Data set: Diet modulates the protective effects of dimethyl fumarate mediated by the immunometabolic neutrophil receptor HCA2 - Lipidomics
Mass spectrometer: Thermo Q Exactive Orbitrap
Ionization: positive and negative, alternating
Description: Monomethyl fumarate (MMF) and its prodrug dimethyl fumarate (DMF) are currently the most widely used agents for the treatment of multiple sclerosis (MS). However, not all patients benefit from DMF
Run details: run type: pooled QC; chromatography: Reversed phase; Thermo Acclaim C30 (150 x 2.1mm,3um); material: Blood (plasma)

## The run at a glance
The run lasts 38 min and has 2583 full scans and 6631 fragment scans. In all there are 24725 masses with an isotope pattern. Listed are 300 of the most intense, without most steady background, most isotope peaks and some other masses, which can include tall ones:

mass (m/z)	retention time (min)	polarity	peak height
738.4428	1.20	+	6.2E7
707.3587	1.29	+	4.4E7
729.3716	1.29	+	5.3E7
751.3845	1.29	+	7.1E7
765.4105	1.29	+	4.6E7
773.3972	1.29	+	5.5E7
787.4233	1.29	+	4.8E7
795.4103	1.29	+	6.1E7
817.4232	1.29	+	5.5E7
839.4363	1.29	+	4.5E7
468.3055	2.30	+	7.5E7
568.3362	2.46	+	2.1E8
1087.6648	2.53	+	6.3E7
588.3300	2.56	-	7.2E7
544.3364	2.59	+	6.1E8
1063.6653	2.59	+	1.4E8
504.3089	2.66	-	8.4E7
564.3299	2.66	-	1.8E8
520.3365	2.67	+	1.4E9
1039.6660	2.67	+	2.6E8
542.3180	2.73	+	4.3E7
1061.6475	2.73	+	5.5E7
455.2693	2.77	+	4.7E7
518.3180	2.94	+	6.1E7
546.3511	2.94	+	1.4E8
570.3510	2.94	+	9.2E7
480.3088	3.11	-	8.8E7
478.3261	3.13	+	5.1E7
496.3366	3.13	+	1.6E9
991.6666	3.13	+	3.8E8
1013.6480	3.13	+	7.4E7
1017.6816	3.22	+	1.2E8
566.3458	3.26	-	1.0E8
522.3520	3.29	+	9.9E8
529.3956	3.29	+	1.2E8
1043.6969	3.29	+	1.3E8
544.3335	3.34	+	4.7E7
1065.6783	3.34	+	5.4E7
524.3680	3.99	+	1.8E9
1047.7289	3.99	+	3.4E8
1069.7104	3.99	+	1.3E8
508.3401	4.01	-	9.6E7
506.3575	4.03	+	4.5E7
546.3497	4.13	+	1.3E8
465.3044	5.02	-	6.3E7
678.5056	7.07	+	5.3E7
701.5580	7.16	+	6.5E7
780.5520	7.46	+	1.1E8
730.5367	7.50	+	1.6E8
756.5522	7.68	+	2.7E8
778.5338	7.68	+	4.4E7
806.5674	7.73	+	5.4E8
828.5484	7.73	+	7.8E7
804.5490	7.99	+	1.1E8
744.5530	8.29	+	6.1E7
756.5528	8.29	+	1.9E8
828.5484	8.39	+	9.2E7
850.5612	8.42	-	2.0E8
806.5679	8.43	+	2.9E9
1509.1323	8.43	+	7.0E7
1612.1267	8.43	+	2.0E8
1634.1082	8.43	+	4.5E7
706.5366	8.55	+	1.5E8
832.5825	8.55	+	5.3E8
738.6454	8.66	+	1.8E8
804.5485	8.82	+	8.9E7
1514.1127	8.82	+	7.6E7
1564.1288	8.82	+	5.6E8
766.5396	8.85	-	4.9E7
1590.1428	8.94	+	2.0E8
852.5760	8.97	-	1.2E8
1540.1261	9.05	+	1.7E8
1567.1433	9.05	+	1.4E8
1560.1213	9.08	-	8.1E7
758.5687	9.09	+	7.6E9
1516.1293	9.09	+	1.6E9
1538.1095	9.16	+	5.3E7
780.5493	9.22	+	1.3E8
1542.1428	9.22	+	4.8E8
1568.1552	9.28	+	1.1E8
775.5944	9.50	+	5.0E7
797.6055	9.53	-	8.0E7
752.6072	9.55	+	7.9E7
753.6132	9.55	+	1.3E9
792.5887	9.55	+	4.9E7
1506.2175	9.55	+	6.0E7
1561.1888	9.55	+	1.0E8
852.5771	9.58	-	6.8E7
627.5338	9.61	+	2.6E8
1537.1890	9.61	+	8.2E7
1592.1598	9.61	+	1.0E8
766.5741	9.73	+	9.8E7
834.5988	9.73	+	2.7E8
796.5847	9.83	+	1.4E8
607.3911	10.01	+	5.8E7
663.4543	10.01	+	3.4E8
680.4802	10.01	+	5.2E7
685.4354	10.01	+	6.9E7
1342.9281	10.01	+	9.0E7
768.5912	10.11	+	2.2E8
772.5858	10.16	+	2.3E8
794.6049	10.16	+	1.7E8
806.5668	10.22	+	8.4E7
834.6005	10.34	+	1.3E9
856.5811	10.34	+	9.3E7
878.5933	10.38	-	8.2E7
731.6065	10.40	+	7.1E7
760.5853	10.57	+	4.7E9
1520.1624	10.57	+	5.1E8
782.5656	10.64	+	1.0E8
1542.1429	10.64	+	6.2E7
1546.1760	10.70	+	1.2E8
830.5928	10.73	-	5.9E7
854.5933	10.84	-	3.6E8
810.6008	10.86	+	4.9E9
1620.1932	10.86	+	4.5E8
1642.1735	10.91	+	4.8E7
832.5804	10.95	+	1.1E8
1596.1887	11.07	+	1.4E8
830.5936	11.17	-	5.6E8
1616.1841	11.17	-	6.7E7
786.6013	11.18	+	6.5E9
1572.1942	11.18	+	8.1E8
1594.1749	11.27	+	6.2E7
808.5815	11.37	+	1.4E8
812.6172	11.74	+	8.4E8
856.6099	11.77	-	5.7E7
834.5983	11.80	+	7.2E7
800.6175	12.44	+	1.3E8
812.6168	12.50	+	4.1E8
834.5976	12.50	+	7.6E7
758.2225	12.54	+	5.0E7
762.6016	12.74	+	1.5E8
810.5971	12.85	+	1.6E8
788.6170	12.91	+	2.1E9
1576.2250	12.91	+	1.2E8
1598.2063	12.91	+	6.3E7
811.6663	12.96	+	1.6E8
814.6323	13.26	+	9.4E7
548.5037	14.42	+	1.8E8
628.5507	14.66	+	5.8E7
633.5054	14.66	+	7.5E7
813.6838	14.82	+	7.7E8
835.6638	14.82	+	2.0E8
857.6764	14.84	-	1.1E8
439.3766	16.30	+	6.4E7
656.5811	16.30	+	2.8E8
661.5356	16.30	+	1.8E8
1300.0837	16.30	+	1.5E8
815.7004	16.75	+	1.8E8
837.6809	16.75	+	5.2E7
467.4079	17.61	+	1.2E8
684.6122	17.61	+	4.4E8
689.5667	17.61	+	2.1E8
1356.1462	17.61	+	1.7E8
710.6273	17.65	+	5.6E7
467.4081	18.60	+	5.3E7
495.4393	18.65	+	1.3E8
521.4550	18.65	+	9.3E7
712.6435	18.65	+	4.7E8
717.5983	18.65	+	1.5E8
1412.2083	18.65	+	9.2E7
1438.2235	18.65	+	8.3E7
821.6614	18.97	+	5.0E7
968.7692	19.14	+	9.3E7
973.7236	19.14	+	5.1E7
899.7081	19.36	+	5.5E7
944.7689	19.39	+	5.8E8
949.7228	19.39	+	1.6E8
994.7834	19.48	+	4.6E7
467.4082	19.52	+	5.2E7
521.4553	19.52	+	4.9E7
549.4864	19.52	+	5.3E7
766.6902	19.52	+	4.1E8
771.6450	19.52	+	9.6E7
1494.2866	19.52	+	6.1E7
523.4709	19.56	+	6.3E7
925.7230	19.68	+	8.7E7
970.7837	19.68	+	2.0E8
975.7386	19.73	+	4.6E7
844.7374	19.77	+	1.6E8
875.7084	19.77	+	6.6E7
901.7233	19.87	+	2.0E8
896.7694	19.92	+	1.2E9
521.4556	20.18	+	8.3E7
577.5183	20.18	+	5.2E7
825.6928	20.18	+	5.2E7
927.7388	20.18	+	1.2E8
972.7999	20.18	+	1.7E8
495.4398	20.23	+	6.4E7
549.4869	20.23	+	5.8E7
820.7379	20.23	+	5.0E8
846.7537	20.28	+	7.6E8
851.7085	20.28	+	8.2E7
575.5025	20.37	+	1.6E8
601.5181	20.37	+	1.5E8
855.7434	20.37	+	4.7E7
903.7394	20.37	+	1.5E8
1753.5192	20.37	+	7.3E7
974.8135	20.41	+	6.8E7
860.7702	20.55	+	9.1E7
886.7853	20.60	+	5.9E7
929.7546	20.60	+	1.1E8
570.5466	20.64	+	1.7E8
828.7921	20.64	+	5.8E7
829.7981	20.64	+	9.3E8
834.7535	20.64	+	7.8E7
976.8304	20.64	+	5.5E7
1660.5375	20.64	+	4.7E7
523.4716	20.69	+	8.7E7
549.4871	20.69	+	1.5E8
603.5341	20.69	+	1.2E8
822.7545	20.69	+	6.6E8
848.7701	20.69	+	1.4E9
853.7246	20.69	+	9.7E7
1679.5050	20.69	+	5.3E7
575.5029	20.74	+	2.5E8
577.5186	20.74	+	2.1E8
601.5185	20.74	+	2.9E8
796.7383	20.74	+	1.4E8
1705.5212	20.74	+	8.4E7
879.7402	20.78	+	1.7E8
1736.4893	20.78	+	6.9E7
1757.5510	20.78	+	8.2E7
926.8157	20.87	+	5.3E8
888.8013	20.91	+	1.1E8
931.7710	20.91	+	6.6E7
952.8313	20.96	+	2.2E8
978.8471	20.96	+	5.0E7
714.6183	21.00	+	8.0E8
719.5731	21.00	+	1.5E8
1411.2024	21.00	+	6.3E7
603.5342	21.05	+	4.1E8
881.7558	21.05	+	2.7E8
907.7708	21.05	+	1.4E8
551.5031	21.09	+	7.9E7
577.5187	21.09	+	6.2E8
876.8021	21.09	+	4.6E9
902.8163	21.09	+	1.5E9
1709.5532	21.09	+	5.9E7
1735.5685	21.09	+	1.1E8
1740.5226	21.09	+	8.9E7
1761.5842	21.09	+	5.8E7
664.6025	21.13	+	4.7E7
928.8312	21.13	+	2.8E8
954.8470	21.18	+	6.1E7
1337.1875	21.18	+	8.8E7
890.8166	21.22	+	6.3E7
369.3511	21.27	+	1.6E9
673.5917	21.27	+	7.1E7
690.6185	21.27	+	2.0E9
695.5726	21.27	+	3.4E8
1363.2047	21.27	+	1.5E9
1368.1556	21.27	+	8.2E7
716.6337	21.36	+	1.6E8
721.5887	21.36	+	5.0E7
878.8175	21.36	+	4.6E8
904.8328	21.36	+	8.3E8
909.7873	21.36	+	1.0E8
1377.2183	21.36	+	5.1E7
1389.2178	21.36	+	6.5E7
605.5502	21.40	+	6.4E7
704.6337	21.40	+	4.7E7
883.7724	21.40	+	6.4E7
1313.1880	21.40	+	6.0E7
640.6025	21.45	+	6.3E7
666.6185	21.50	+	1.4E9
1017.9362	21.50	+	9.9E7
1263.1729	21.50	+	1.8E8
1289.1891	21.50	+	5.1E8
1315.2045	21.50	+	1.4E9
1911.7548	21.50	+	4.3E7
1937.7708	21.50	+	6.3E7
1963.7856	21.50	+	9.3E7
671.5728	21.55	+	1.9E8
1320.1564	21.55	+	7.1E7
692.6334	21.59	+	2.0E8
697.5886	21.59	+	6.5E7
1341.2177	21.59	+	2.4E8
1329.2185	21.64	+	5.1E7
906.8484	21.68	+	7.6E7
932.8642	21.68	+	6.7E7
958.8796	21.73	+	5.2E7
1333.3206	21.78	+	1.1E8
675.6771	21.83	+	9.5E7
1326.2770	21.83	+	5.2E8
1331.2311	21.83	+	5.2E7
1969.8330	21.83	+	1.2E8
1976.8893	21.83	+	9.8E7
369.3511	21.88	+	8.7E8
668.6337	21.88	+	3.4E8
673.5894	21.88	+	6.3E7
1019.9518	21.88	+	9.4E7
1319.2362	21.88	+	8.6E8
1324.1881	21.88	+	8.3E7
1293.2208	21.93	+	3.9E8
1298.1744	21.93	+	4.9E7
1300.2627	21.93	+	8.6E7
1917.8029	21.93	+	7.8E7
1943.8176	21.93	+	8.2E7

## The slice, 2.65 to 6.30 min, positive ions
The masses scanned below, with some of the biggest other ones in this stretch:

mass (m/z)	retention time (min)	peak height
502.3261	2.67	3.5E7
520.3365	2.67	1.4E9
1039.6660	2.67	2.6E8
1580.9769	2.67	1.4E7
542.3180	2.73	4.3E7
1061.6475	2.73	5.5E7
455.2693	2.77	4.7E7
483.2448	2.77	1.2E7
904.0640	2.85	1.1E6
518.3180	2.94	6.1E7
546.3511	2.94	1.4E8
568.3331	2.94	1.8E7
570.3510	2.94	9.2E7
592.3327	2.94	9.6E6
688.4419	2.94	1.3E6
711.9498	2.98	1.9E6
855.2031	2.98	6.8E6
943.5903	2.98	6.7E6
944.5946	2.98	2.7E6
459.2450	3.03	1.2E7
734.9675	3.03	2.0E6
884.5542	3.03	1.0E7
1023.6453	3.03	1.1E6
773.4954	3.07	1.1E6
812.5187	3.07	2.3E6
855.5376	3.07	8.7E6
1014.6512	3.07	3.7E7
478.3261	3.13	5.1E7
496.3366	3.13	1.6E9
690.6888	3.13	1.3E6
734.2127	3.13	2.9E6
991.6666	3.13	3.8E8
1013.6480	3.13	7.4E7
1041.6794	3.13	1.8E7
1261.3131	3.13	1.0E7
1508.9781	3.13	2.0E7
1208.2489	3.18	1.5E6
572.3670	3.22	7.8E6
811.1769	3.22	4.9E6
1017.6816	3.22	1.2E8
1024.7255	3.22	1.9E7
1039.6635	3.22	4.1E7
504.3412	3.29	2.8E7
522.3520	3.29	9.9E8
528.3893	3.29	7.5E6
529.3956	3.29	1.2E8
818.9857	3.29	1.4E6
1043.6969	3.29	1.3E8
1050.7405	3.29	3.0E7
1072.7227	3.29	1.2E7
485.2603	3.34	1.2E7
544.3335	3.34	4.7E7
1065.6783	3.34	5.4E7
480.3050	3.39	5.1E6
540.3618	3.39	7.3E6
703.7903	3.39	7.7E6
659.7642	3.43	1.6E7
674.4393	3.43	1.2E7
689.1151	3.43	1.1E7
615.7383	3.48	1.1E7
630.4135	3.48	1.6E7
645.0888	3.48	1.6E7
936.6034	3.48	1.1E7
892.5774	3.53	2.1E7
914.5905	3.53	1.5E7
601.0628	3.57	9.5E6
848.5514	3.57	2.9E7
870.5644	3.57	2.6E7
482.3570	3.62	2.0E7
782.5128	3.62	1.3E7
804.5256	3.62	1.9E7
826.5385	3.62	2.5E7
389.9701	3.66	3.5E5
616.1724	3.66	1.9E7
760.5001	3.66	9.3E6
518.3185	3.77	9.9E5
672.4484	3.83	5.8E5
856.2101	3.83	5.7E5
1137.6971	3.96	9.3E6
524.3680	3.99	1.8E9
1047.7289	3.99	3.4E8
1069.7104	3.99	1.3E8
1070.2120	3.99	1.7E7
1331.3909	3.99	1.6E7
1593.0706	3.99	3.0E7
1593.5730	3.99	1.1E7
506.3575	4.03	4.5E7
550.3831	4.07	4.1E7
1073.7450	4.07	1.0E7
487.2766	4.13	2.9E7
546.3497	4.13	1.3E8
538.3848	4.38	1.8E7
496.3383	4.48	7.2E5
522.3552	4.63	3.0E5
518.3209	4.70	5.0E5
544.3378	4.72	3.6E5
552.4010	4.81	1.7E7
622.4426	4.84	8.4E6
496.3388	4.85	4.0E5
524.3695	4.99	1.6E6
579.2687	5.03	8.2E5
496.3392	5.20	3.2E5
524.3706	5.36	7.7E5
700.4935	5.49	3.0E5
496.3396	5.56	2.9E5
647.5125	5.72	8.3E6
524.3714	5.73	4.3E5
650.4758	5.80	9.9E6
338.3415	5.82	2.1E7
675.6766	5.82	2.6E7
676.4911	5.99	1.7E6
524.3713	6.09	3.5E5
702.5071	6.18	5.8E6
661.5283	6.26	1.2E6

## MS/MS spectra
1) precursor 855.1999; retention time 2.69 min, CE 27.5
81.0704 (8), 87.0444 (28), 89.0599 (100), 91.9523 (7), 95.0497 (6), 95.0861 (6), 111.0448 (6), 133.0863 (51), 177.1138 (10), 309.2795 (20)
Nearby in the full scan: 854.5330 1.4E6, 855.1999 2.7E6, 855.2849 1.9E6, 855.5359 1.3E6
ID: Fragments with one fitting formula: 95.0861 C7H11+, 89.0599 C4H9O2+, 87.0444 C4H7O2+, 81.0704 C6H9+. Often a marker: 89.0599 (polyethylene glycol unit); isomers are possible. The spectrum may be mixed.

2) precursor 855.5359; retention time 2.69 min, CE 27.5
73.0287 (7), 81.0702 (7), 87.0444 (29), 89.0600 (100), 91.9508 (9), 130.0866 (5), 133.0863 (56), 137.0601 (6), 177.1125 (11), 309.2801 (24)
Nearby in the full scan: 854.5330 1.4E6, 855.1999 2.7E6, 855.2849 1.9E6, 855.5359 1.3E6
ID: Fragments with one fitting formula: 89.0600 C4H9O2+, 87.0444 C4H7O2+, 81.0702 C6H9+, 73.0287 C3H5O2+. Often a marker: 89.0600 (polyethylene glycol unit); isomers are possible. The spectrum may be mixed.

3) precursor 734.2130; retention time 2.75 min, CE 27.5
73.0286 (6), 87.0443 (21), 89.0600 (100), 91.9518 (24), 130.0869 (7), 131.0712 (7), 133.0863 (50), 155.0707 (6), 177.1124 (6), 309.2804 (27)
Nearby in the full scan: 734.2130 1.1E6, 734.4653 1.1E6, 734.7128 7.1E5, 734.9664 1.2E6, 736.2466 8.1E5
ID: Fragments with one fitting formula: 89.0600 C4H9O2+, 87.0443 C4H7O2+, 73.0286 C3H5O2+. Often a marker: 89.0600 (polyethylene glycol unit); isomers are possible. Formula candidates: C30H40NO20+, score 0.15. The spectrum may be mixed.

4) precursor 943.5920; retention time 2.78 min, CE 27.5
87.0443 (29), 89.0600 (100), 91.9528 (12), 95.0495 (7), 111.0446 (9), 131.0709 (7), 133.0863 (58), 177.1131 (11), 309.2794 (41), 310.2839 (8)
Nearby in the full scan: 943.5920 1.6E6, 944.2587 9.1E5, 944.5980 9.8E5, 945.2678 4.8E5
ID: Fragments with one fitting formula: 89.0600 C4H9O2+, 87.0443 C4H7O2+. Often a marker: 89.0600 (polyethylene glycol unit); isomers are possible.

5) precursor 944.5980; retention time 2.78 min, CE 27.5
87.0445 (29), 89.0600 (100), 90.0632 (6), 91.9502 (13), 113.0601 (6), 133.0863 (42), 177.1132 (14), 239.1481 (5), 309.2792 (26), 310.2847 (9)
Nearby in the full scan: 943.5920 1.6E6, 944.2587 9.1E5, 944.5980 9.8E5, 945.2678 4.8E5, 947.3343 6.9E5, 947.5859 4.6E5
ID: Fragments with one fitting formula: 89.0600 C4H9O2+, 87.0445 C4H7O2+. Often a marker: 89.0600 (polyethylene glycol unit); isomers are possible.

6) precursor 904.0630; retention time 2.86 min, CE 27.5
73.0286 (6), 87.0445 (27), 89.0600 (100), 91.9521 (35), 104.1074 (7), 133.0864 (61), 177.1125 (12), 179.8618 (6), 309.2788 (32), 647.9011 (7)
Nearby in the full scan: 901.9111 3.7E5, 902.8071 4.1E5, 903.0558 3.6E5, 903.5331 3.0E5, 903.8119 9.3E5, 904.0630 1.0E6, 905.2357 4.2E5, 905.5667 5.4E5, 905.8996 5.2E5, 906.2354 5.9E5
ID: Fragments with one fitting formula: 104.1074 C5H14NO+, 89.0600 C4H9O2+, 87.0445 C4H7O2+, 73.0286 C3H5O2+. Often a marker: 89.0600 (polyethylene glycol unit); isomers are possible.

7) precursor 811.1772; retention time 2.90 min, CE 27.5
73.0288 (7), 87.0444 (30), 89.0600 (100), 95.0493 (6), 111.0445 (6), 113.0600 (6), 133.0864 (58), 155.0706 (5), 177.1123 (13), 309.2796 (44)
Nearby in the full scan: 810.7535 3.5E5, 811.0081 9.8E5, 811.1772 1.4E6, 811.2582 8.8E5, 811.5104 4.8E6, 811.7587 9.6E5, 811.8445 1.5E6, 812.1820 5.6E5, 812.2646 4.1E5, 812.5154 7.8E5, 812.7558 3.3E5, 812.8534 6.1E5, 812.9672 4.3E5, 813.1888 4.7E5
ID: Fragments with one fitting formula: 89.0600 C4H9O2+, 87.0444 C4H7O2+, 73.0288 C3H5O2+. Often a marker: 89.0600 (polyethylene glycol unit); isomers are possible. The spectrum may be mixed.

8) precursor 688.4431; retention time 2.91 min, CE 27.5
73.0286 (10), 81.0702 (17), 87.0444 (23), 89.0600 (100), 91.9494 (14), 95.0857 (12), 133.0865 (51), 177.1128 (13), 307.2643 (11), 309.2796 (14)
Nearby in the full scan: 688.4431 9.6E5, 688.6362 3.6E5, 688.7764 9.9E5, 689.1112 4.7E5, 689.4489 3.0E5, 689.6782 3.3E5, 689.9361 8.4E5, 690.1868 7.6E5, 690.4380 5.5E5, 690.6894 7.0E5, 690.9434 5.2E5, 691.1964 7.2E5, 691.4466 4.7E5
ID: Fragments with one fitting formula: 95.0857 C7H11+, 89.0600 C4H9O2+, 87.0444 C4H7O2+, 81.0702 C6H9+, 73.0286 C3H5O2+. Often a marker: 89.0600 (polyethylene glycol unit); isomers are possible. Formula candidates: C39H62NO9+, score 0.24; C36H66NO9S+, score 0.16. The spectrum may be mixed.

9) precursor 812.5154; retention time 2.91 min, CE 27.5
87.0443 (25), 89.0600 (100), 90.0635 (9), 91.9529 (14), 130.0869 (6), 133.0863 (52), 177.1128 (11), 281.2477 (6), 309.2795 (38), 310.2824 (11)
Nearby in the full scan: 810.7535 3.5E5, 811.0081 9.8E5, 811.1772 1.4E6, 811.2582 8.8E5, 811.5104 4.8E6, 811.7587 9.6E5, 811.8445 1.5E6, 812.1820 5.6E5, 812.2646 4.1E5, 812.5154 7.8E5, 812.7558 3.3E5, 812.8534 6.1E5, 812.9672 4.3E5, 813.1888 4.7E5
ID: Fragments with one fitting formula: 89.0600 C4H9O2+, 87.0443 C4H7O2+. Often a marker: 89.0600 (polyethylene glycol unit); isomers are possible. The spectrum may be mixed.

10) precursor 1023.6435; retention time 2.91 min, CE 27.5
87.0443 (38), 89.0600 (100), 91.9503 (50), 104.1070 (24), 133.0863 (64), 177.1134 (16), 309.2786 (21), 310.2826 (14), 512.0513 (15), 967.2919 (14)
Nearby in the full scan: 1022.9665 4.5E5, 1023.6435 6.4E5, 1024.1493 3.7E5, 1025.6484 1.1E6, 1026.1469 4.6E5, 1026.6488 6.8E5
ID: Fragments with one fitting formula: 104.1070 C5H14NO+, 89.0600 C4H9O2+, 87.0443 C4H7O2+. Often a marker: 104.1070 (choline), 89.0600 (polyethylene glycol unit); isomers are possible.

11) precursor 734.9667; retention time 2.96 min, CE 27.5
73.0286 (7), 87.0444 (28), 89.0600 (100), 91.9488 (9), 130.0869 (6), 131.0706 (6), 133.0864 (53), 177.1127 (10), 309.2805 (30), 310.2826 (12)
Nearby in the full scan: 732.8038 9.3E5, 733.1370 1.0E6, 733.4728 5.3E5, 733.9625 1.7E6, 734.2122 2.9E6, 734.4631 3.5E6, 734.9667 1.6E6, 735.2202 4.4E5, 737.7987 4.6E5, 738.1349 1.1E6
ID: Fragments with one fitting formula: 89.0600 C4H9O2+, 87.0444 C4H7O2+, 73.0286 C3H5O2+. Often a marker: 89.0600 (polyethylene glycol unit); isomers are possible.

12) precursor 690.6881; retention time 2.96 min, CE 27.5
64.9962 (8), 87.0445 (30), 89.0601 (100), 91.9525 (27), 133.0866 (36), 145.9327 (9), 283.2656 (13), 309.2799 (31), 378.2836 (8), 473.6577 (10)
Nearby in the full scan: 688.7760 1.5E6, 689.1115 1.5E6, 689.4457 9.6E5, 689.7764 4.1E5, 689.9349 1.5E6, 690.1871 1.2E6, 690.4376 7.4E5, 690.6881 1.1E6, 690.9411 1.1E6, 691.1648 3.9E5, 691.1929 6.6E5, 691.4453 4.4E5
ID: Fragments with one fitting formula: 89.0601 C4H9O2+, 87.0445 C4H7O2+. Often a marker: 89.0601 (polyethylene glycol unit); isomers are possible. The spectrum may be mixed.

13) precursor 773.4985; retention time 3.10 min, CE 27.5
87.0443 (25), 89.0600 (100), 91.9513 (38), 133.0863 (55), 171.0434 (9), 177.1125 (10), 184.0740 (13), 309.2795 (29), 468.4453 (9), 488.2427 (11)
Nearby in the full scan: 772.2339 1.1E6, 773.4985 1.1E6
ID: Fragments with one fitting formula: 89.0600 C4H9O2+, 87.0443 C4H7O2+. Often a marker: 89.0600 (polyethylene glycol unit); isomers are possible.

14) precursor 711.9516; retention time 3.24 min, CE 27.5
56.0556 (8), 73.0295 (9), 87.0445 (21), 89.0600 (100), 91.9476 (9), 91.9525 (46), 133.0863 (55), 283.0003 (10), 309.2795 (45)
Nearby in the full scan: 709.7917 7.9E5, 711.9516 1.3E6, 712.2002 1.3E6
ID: Fragments with one fitting formula: 89.0600 C4H9O2+, 87.0445 C4H7O2+, 73.0295 C3H5O2+. Often a marker: 89.0600 (polyethylene glycol unit); isomers are possible. The spectrum may be mixed.

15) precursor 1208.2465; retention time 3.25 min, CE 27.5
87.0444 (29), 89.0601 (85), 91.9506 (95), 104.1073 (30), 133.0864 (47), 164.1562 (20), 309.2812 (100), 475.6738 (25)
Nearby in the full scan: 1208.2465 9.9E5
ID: Fragments with one fitting formula: 104.1073 C5H14NO+, 89.0601 C4H9O2+, 87.0444 C4H7O2+. Often a marker: 104.1073 (choline), 89.0601 (polyethylene glycol unit); isomers are possible.

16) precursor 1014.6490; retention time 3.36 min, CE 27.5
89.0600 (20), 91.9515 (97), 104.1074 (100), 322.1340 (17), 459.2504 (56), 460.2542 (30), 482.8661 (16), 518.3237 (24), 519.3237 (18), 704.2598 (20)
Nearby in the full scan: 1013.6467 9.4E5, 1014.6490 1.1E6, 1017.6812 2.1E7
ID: Best ion formula, uncertain: C48H100N2NaO14P2+. The selected precursor is its M+1 isotope peak.

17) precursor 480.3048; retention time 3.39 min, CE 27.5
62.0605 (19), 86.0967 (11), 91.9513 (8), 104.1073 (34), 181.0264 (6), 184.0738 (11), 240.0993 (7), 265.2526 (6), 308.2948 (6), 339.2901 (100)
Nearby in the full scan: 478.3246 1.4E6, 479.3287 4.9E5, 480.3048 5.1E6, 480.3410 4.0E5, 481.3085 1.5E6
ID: Ion formula C23H47NO7P+; adduct and structure open. Class: Glycerophospholipids.
Assigned peaks: m/z 62.0605 C2H8NO+ | m/z 86.0967 C5H12N+ | m/z 104.1073 C5H14NO+ | m/z 181.0264 C5H10O5P+ | m/z 184.0738 C5H15NO4P+ | m/z 240.0993 C8H19NO5P+ | m/z 265.2526 C18H33O+ | m/z 308.2948 C20H38NO+ (loss of C3H9O6P) | m/z 339.2901 C21H39O3+ (loss of C2H8NO4P)

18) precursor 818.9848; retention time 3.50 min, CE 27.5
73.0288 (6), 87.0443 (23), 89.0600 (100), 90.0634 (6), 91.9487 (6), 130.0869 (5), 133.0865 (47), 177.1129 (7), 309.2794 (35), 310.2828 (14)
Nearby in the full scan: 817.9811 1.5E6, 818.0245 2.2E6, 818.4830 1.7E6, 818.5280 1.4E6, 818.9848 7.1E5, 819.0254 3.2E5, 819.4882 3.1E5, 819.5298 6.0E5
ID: Fragments with one fitting formula: 89.0600 C4H9O2+, 87.0443 C4H7O2+, 73.0288 C3H5O2+. Often a marker: 89.0600 (polyethylene glycol unit); isomers are possible. The spectrum may be mixed.

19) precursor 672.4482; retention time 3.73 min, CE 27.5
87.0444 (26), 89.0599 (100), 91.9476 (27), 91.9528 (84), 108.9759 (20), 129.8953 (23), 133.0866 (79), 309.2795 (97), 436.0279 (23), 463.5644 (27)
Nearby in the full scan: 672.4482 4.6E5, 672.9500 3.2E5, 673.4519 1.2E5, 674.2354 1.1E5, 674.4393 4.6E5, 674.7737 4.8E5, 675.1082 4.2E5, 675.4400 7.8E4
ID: Fragments with one fitting formula: 89.0599 C4H9O2+, 87.0444 C4H7O2+. Often a marker: 89.0599 (polyethylene glycol unit); isomers are possible.

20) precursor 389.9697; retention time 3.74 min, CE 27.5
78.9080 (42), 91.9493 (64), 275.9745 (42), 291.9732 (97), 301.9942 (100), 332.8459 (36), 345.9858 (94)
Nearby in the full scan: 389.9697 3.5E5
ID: Likely inorganic or metal-containing ion.

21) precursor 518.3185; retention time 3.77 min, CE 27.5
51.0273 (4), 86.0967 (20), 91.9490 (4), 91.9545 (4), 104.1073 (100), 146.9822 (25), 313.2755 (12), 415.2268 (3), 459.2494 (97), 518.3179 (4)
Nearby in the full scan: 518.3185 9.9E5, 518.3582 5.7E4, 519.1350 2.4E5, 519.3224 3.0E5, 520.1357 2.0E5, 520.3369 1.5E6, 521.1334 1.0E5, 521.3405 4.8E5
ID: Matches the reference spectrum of LPC 16:0: C24H50NO7P, ion [M+Na]+. Class: lysophosphatidylcholine.
Assigned peaks: m/z 86.0967 C5H12N+ | m/z 104.1073 C5H14NO+ | m/z 146.9822 C2H5NaO4P+ | m/z 313.2755 C19H37O3+ | m/z 459.2494 C21H41NaO7P+ (loss of C3H9N) | m/z 518.3179 C24H50NNaO7P+ precursor

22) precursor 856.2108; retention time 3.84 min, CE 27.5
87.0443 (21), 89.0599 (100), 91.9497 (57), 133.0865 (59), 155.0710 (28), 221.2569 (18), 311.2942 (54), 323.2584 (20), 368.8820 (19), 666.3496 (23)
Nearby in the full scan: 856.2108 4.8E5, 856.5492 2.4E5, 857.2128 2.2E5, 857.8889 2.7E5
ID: Fragments with one fitting formula: 89.0599 C4H9O2+, 87.0443 C4H7O2+. Often a marker: 89.0599 (polyethylene glycol unit); isomers are possible.

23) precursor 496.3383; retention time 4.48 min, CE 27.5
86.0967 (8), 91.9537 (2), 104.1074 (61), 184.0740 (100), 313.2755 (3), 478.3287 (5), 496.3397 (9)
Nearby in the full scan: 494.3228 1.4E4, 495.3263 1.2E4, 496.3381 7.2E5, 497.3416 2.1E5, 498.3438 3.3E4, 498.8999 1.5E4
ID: Level 3: LPC 16:0 | C24H50NO7P | [M+H]+.
Assigned peaks: m/z 86.0967 C5H12N+ | m/z 104.1074 C5H14NO+ | m/z 184.0740 C5H15NO4P+ | m/z 478.3287 C24H49NO6P+ (loss of H2O) | m/z 496.3397 C24H51NO7P+ precursor

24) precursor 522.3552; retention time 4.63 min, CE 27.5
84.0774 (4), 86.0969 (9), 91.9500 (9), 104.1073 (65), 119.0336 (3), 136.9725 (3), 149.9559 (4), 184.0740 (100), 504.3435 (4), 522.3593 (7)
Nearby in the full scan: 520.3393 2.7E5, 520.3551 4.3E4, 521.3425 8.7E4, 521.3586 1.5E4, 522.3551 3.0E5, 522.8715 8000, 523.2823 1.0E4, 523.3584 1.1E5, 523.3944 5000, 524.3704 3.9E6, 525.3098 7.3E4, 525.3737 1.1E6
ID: Lipid: LPC 18:1 (C26H52NO7P, [M+H]+).
Assigned peaks: m/z 86.0969 C5H12N+ | m/z 104.1073 C5H14NO+ | m/z 184.0740 C5H15NO4P+ | m/z 504.3435 C26H51NO6P+ (loss of H2O) | m/z 522.3593 C26H53NO7P+ precursor

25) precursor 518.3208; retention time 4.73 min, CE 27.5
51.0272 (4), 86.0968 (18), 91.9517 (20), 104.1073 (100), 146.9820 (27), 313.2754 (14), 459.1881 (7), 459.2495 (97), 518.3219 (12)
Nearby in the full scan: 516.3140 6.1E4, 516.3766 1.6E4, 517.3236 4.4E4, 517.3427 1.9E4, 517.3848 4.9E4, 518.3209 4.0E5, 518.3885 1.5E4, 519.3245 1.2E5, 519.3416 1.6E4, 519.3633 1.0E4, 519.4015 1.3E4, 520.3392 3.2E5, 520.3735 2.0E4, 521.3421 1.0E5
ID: LPC 16:0, C24H50NO7P, [M+Na]+ (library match). Class: lysophosphatidylcholine.
Assigned peaks: m/z 86.0968 C5H12N+ | m/z 104.1073 C5H14NO+ | m/z 146.9820 C2H5NaO4P+ | m/z 313.2754 C19H37O3+ | m/z 459.2495 C21H41NaO7P+ (loss of C3H9N) | m/z 518.3219 C24H50NNaO7P+ precursor

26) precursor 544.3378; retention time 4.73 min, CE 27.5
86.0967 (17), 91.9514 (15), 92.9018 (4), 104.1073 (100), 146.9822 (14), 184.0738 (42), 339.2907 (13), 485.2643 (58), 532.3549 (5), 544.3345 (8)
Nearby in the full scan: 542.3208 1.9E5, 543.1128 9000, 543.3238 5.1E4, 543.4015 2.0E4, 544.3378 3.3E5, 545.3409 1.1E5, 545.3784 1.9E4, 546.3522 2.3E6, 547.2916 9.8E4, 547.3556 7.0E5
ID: Level 3: C26H52NO7P | [M+Na]+ | LPC 18:1 or isomer. The chain is known only by its carbons and double bonds.
Assigned peaks: m/z 86.0967 C5H12N+ | m/z 104.1073 C5H14NO+ | m/z 146.9822 C2H5NaO4P+ | m/z 485.2643 C23H43NaO7P+ (loss of C3H9N) | m/z 544.3345 C26H52NNaO7P+ precursor

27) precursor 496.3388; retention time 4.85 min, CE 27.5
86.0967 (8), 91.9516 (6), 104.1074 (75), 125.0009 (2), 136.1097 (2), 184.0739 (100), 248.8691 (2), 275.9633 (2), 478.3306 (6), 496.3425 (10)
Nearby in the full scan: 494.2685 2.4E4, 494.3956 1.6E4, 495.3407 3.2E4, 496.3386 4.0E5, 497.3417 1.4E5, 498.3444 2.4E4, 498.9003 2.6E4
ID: Lipid: LPC 16:0 (C24H50NO7P, [M+H]+).
Assigned peaks: m/z 86.0967 C5H12N+ | m/z 104.1074 C5H14NO+ | m/z 184.0739 C5H15NO4P+ | m/z 478.3306 C24H49NO6P+ (loss of H2O) | m/z 496.3425 C24H51NO7P+ precursor

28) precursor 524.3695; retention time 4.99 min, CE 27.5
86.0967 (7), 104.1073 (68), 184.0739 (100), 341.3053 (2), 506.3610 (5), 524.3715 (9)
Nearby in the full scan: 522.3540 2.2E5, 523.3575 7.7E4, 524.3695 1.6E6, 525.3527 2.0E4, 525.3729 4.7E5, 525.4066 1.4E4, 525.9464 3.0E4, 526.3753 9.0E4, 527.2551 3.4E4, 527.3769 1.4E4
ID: Level 3: LPC 18:0 | C26H54NO7P | [M+H]+.
Assigned peaks: m/z 86.0967 C5H12N+ | m/z 104.1073 C5H14NO+ | m/z 184.0739 C5H15NO4P+ | m/z 506.3610 C26H53NO6P+ (loss of H2O) | m/z 524.3715 C26H55NO7P+ precursor

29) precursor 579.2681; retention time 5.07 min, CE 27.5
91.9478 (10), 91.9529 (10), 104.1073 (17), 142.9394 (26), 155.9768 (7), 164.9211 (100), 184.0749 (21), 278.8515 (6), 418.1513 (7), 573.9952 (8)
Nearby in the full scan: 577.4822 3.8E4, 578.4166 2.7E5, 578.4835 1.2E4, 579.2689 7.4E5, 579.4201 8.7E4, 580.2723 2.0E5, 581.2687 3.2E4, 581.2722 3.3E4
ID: Fragments with one fitting formula: 104.1073 C5H14NO+. Often a marker: 104.1073 (choline); isomers are possible.

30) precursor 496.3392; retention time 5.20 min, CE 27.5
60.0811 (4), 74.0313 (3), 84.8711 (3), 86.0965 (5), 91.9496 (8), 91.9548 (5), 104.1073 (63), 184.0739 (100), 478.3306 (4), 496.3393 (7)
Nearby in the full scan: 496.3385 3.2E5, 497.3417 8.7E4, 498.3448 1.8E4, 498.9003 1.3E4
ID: Fragments are those of a lysophosphatidylcholine. Mass fits LPC 16:0, C24H50NO7P, as [M+H]+. The spectrum gives chain length, not branching or attachment site.
Assigned peaks: m/z 60.0811 C3H10N+ | m/z 86.0965 C5H12N+ | m/z 104.1073 C5H14NO+ | m/z 184.0739 C5H15NO4P+ | m/z 496.3393 C24H51NO7P+ precursor

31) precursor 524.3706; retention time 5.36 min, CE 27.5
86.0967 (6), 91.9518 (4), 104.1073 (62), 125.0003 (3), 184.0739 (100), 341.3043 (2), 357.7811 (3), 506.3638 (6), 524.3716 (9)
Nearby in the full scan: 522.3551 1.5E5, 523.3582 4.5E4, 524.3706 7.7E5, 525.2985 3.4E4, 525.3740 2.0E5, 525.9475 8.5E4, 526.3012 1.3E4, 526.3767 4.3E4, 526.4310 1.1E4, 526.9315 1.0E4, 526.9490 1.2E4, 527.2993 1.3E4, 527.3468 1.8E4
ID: lysophosphatidylcholine; LPC 18:0; C26H54NO7P; [M+H]+.
Assigned peaks: m/z 86.0967 C5H12N+ | m/z 104.1073 C5H14NO+ | m/z 184.0739 C5H15NO4P+ | m/z 506.3638 C26H53NO6P+ (loss of H2O) | m/z 524.3716 C26H55NO7P+ precursor

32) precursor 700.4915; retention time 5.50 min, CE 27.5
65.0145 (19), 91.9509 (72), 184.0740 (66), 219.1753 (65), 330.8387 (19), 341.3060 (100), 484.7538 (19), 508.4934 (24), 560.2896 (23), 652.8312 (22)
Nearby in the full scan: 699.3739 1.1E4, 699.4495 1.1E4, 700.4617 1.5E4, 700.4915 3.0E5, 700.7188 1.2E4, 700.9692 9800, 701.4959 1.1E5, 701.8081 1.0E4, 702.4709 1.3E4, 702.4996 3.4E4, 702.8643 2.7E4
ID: PC 30:3, C38H70NO8P, [M+H]+; phosphatidylcholine by its class-specific fragments.
Assigned peaks: m/z 184.0740 C5H15NO4P+ | m/z 219.1753 C15H23O+ | m/z 341.3060 C21H41O3+

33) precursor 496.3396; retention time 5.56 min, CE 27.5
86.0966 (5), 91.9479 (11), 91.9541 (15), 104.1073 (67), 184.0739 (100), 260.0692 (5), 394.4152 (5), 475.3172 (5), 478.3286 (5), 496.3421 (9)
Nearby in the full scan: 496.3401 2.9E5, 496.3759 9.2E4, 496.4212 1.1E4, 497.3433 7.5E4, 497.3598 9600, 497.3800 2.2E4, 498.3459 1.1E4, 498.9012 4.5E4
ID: lysophosphatidylcholine; LPC 16:0; C24H50NO7P; [M+H]+.
Assigned peaks: m/z 86.0966 C5H12N+ | m/z 104.1073 C5H14NO+ | m/z 184.0739 C5H15NO4P+ | m/z 478.3286 C24H49NO6P+ (loss of H2O) | m/z 496.3421 C24H51NO7P+ precursor

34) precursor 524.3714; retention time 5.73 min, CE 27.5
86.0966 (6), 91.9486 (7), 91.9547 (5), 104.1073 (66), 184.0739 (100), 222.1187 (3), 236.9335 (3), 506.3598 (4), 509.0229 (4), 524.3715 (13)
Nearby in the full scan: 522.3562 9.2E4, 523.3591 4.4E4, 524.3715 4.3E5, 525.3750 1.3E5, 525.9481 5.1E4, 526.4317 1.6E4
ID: Lipid: LPC 18:0 (C26H54NO7P, [M+H]+).
Assigned peaks: m/z 86.0966 C5H12N+ | m/z 104.1073 C5H14NO+ | m/z 184.0739 C5H15NO4P+ | m/z 524.3715 C26H55NO7P+ precursor

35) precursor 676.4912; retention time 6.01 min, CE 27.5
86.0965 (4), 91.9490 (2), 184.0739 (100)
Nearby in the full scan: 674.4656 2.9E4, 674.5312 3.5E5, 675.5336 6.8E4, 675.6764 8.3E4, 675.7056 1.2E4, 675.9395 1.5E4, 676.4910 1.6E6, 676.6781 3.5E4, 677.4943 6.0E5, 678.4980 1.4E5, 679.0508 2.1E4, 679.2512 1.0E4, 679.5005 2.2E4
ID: [M+H]+ of PC 28:1, C36H70NO8P.
Assigned peaks: m/z 184.0739 C5H15NO4P+

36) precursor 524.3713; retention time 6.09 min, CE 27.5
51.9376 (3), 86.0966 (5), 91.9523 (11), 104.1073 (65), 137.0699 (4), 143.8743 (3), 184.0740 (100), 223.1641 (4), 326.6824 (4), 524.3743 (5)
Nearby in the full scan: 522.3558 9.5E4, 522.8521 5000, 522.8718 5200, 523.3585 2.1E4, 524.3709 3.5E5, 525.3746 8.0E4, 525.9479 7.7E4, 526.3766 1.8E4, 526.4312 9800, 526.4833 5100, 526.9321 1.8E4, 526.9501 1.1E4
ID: Lipid: LPC 18:0 (C26H54NO7P, [M+H]+).
Assigned peaks: m/z 86.0966 C5H12N+ | m/z 104.1073 C5H14NO+ | m/z 184.0740 C5H15NO4P+ | m/z 524.3743 C26H55NO7P+ precursor

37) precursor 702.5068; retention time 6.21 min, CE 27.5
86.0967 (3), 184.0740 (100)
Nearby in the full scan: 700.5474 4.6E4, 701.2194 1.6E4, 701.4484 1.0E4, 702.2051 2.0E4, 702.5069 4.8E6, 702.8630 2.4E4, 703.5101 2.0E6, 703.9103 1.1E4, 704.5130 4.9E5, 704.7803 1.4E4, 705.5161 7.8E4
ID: [M+H]+ of PC 30:2, C38H72NO8P.
Assigned peaks: m/z 184.0740 C5H15NO4P+

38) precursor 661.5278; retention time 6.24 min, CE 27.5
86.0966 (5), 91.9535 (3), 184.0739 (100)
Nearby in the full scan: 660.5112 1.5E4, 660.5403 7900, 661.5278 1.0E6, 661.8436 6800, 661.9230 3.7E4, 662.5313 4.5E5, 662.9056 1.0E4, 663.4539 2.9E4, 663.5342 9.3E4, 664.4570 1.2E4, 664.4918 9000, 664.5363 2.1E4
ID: [M+H]+ of SM 31:1;O2, C36H73N2O6P.
Assigned peaks: m/z 86.0966 C5H12N+ | m/z 184.0739 C5H15NO4P+

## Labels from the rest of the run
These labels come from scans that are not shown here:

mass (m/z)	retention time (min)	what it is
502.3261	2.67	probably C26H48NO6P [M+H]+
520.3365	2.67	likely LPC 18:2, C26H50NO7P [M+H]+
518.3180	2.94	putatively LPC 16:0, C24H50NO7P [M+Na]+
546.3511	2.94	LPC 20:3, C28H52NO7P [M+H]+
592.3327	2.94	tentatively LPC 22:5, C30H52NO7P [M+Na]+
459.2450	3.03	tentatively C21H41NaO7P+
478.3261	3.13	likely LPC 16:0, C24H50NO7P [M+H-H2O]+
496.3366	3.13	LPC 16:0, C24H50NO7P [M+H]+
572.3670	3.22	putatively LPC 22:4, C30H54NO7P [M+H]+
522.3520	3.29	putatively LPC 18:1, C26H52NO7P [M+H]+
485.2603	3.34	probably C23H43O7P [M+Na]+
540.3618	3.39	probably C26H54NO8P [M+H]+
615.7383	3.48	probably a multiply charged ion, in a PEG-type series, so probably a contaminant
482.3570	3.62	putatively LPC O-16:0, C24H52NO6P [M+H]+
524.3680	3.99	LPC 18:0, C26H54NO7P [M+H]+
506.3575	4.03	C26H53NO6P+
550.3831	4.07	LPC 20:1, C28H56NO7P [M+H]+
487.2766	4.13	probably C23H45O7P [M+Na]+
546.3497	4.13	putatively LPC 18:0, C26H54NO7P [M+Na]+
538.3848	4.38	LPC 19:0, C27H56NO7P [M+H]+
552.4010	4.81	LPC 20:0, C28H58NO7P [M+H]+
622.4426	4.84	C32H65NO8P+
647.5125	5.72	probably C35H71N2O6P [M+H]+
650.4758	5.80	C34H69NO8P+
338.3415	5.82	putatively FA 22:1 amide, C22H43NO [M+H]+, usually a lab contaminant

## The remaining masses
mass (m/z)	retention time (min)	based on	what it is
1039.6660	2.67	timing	probably [2M+H]+ of the molecule that gives 520.3365 (likely LPC 18:2)
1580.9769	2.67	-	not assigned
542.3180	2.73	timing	probably [M+Na]+ of the molecule that gives 520.3365 (likely LPC 18:2)
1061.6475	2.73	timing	probably [2M+Na]+ of the molecule that gives 520.3365 (likely LPC 18:2)
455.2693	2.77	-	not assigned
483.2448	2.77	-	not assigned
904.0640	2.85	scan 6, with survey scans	probably an isotope peak of 903.5598
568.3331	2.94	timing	probably [M+Na]+ of the molecule that gives 546.3511 (LPC 20:3)
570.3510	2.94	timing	probably [M+H]+ of the molecule that gives 592.3327 (tentatively LPC 22:5)
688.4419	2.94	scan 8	not assigned
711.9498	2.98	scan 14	not assigned
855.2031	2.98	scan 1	not assigned
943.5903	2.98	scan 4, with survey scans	probably an isotope peak of 943.2554
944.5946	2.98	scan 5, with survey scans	probably an isotope peak of 943.2554
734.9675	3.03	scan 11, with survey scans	probably an isotope peak of 734.4642
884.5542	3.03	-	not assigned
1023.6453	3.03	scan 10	not assigned
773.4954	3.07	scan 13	not assigned
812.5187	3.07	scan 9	not assigned
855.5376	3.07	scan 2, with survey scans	probably an isotope peak of 855.2031
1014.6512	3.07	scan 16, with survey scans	probably an isotope peak of 1013.6480
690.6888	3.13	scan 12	not assigned
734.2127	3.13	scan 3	not assigned
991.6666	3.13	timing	probably [2M+H]+ of the molecule that gives 496.3366 (LPC 16:0)
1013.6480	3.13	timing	probably [2M+Na]+ of the molecule that gives 496.3366 (LPC 16:0)
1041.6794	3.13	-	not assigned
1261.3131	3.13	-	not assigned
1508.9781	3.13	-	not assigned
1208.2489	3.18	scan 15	not assigned
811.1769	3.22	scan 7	not assigned
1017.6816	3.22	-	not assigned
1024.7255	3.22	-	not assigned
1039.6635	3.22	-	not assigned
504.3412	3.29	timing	probably [M+H-H2O]+ of the molecule that gives 522.3520 (putatively LPC 18:1)
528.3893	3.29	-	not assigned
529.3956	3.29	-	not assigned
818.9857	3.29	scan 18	not assigned
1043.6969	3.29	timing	probably [2M+H]+ of the molecule that gives 522.3520 (putatively LPC 18:1)
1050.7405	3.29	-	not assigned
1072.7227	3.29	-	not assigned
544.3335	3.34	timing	probably [M+Na]+ of the molecule that gives 522.3520 (putatively LPC 18:1)
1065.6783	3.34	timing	probably [2M+Na]+ of the molecule that gives 522.3520 (putatively LPC 18:1)
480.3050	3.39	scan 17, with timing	probably [M+NH4]+ of the molecule that gives 485.2603 (C23H43O7P)
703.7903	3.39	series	probably an ethoxylated polymer, in a series with steps of C2H4O
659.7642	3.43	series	probably an ethoxylated polymer, in a series with steps of C2H4O
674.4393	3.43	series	probably an ethoxylated polymer, in a series with steps of C2H4O
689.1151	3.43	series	probably an ethoxylated polymer, in a series with steps of C2H4O
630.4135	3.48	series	probably an ethoxylated polymer, in a series with steps of C2H4O
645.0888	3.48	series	probably an ethoxylated polymer, in a series with steps of C2H4O
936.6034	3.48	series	probably an ethoxylated polymer, in a series with steps of C2H4O
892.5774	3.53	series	probably an ethoxylated polymer, in a series with steps of C2H4O
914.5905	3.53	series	probably an ethoxylated polymer, in a series with steps of C2H4O
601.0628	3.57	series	probably an ethoxylated polymer, in a series with steps of C2H4O
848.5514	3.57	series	probably an ethoxylated polymer, in a series with steps of C2H4O
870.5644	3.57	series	probably an ethoxylated polymer, in a series with steps of C2H4O
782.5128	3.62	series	probably an ethoxylated polymer, in a series with steps of C2H4O
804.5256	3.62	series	probably an ethoxylated polymer, in a series with steps of C2H4O
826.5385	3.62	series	probably an ethoxylated polymer, in a series with steps of C2H4O
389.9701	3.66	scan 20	probably an inorganic or metal-containing ion
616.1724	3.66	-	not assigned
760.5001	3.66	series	probably an ethoxylated polymer, in a series with steps of C2H4O
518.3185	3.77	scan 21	putatively LPC 16:0, C24H50NO7P [M+Na]+
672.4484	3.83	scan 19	not assigned
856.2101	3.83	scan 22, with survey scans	probably an isotope peak of 855.8763
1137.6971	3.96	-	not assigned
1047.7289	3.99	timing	probably [2M+H]+ of the molecule that gives 524.3680 (LPC 18:0)
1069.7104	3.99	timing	probably [2M+Na]+ of the molecule that gives 524.3680 (LPC 18:0)
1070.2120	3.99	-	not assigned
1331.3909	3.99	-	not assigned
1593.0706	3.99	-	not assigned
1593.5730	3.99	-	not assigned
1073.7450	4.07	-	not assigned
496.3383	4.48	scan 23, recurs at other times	LPC 16:0, C24H50NO7P [M+H]+ (perhaps background, or a peak's tail)
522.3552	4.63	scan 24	LPC 18:1, C26H52NO7P [M+H]+
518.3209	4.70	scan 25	putatively LPC 16:0, C24H50NO7P [M+Na]+
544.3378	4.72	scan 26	tentatively LPC 18:1 or an isomer, C26H52NO7P [M+Na]+
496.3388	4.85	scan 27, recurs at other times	LPC 16:0, C24H50NO7P [M+H]+ (perhaps background, or a peak's tail)
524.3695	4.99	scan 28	LPC 18:0, C26H54NO7P [M+H]+
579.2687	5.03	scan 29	not assigned
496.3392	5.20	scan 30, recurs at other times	LPC 16:0, C24H50NO7P [M+H]+ (perhaps background, or a peak's tail)
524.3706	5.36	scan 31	LPC 18:0, C26H54NO7P [M+H]+
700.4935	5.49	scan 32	PC 30:3, C38H70NO8P [M+H]+
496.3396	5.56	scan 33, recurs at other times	LPC 16:0, C24H50NO7P [M+H]+ (perhaps background, or a peak's tail)
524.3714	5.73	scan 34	LPC 18:0, C26H54NO7P [M+H]+
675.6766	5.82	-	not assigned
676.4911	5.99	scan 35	PC 28:1, C36H70NO8P [M+H]+
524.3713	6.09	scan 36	LPC 18:0, C26H54NO7P [M+H]+
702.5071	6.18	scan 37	PC 30:2, C38H72NO8P [M+H]+
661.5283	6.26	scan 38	SM 31:1;O2, C36H73N2O6P [M+H]+

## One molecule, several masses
- At 2.67 min, 4 masses probably come from one molecule, likely LPC 18:2 (C26H50NO7P): 520.3365 [M+H]+, 542.3180 [M+Na]+, 1039.6660 [2M+H]+ and 1061.6475 [2M+Na]+.
- At 2.94 min, 2 masses probably come from one molecule, LPC 20:3 (C28H52NO7P): 546.3511 [M+H]+ and 568.3331 [M+Na]+.
- At 2.94 min, 2 masses probably come from one molecule, tentatively LPC 22:5 (C30H52NO7P): 592.3327 [M+Na]+ and 570.3510 [M+H]+.
- At 3.13 min, 3 masses probably come from one molecule, LPC 16:0 (C24H50NO7P): 496.3366 [M+H]+, 991.6666 [2M+H]+ and 1013.6480 [2M+Na]+.
- At 3.29 min, 5 masses probably come from one molecule, putatively LPC 18:1 (C26H52NO7P): 522.3520 [M+H]+, 544.3335 [M+Na]+, 504.3412 [M+H-H2O]+, 1043.6969 [2M+H]+ and 1065.6783 [2M+Na]+.
- At 3.34 min, 2 masses probably come from one molecule, C23H43O7P: 485.2603 [M+Na]+ and 480.3050 [M+NH4]+.
- At 3.99 min, 3 masses probably come from one molecule, LPC 18:0 (C26H54NO7P): 524.3680 [M+H]+, 1047.7289 [2M+H]+ and 1069.7104 [2M+Na]+.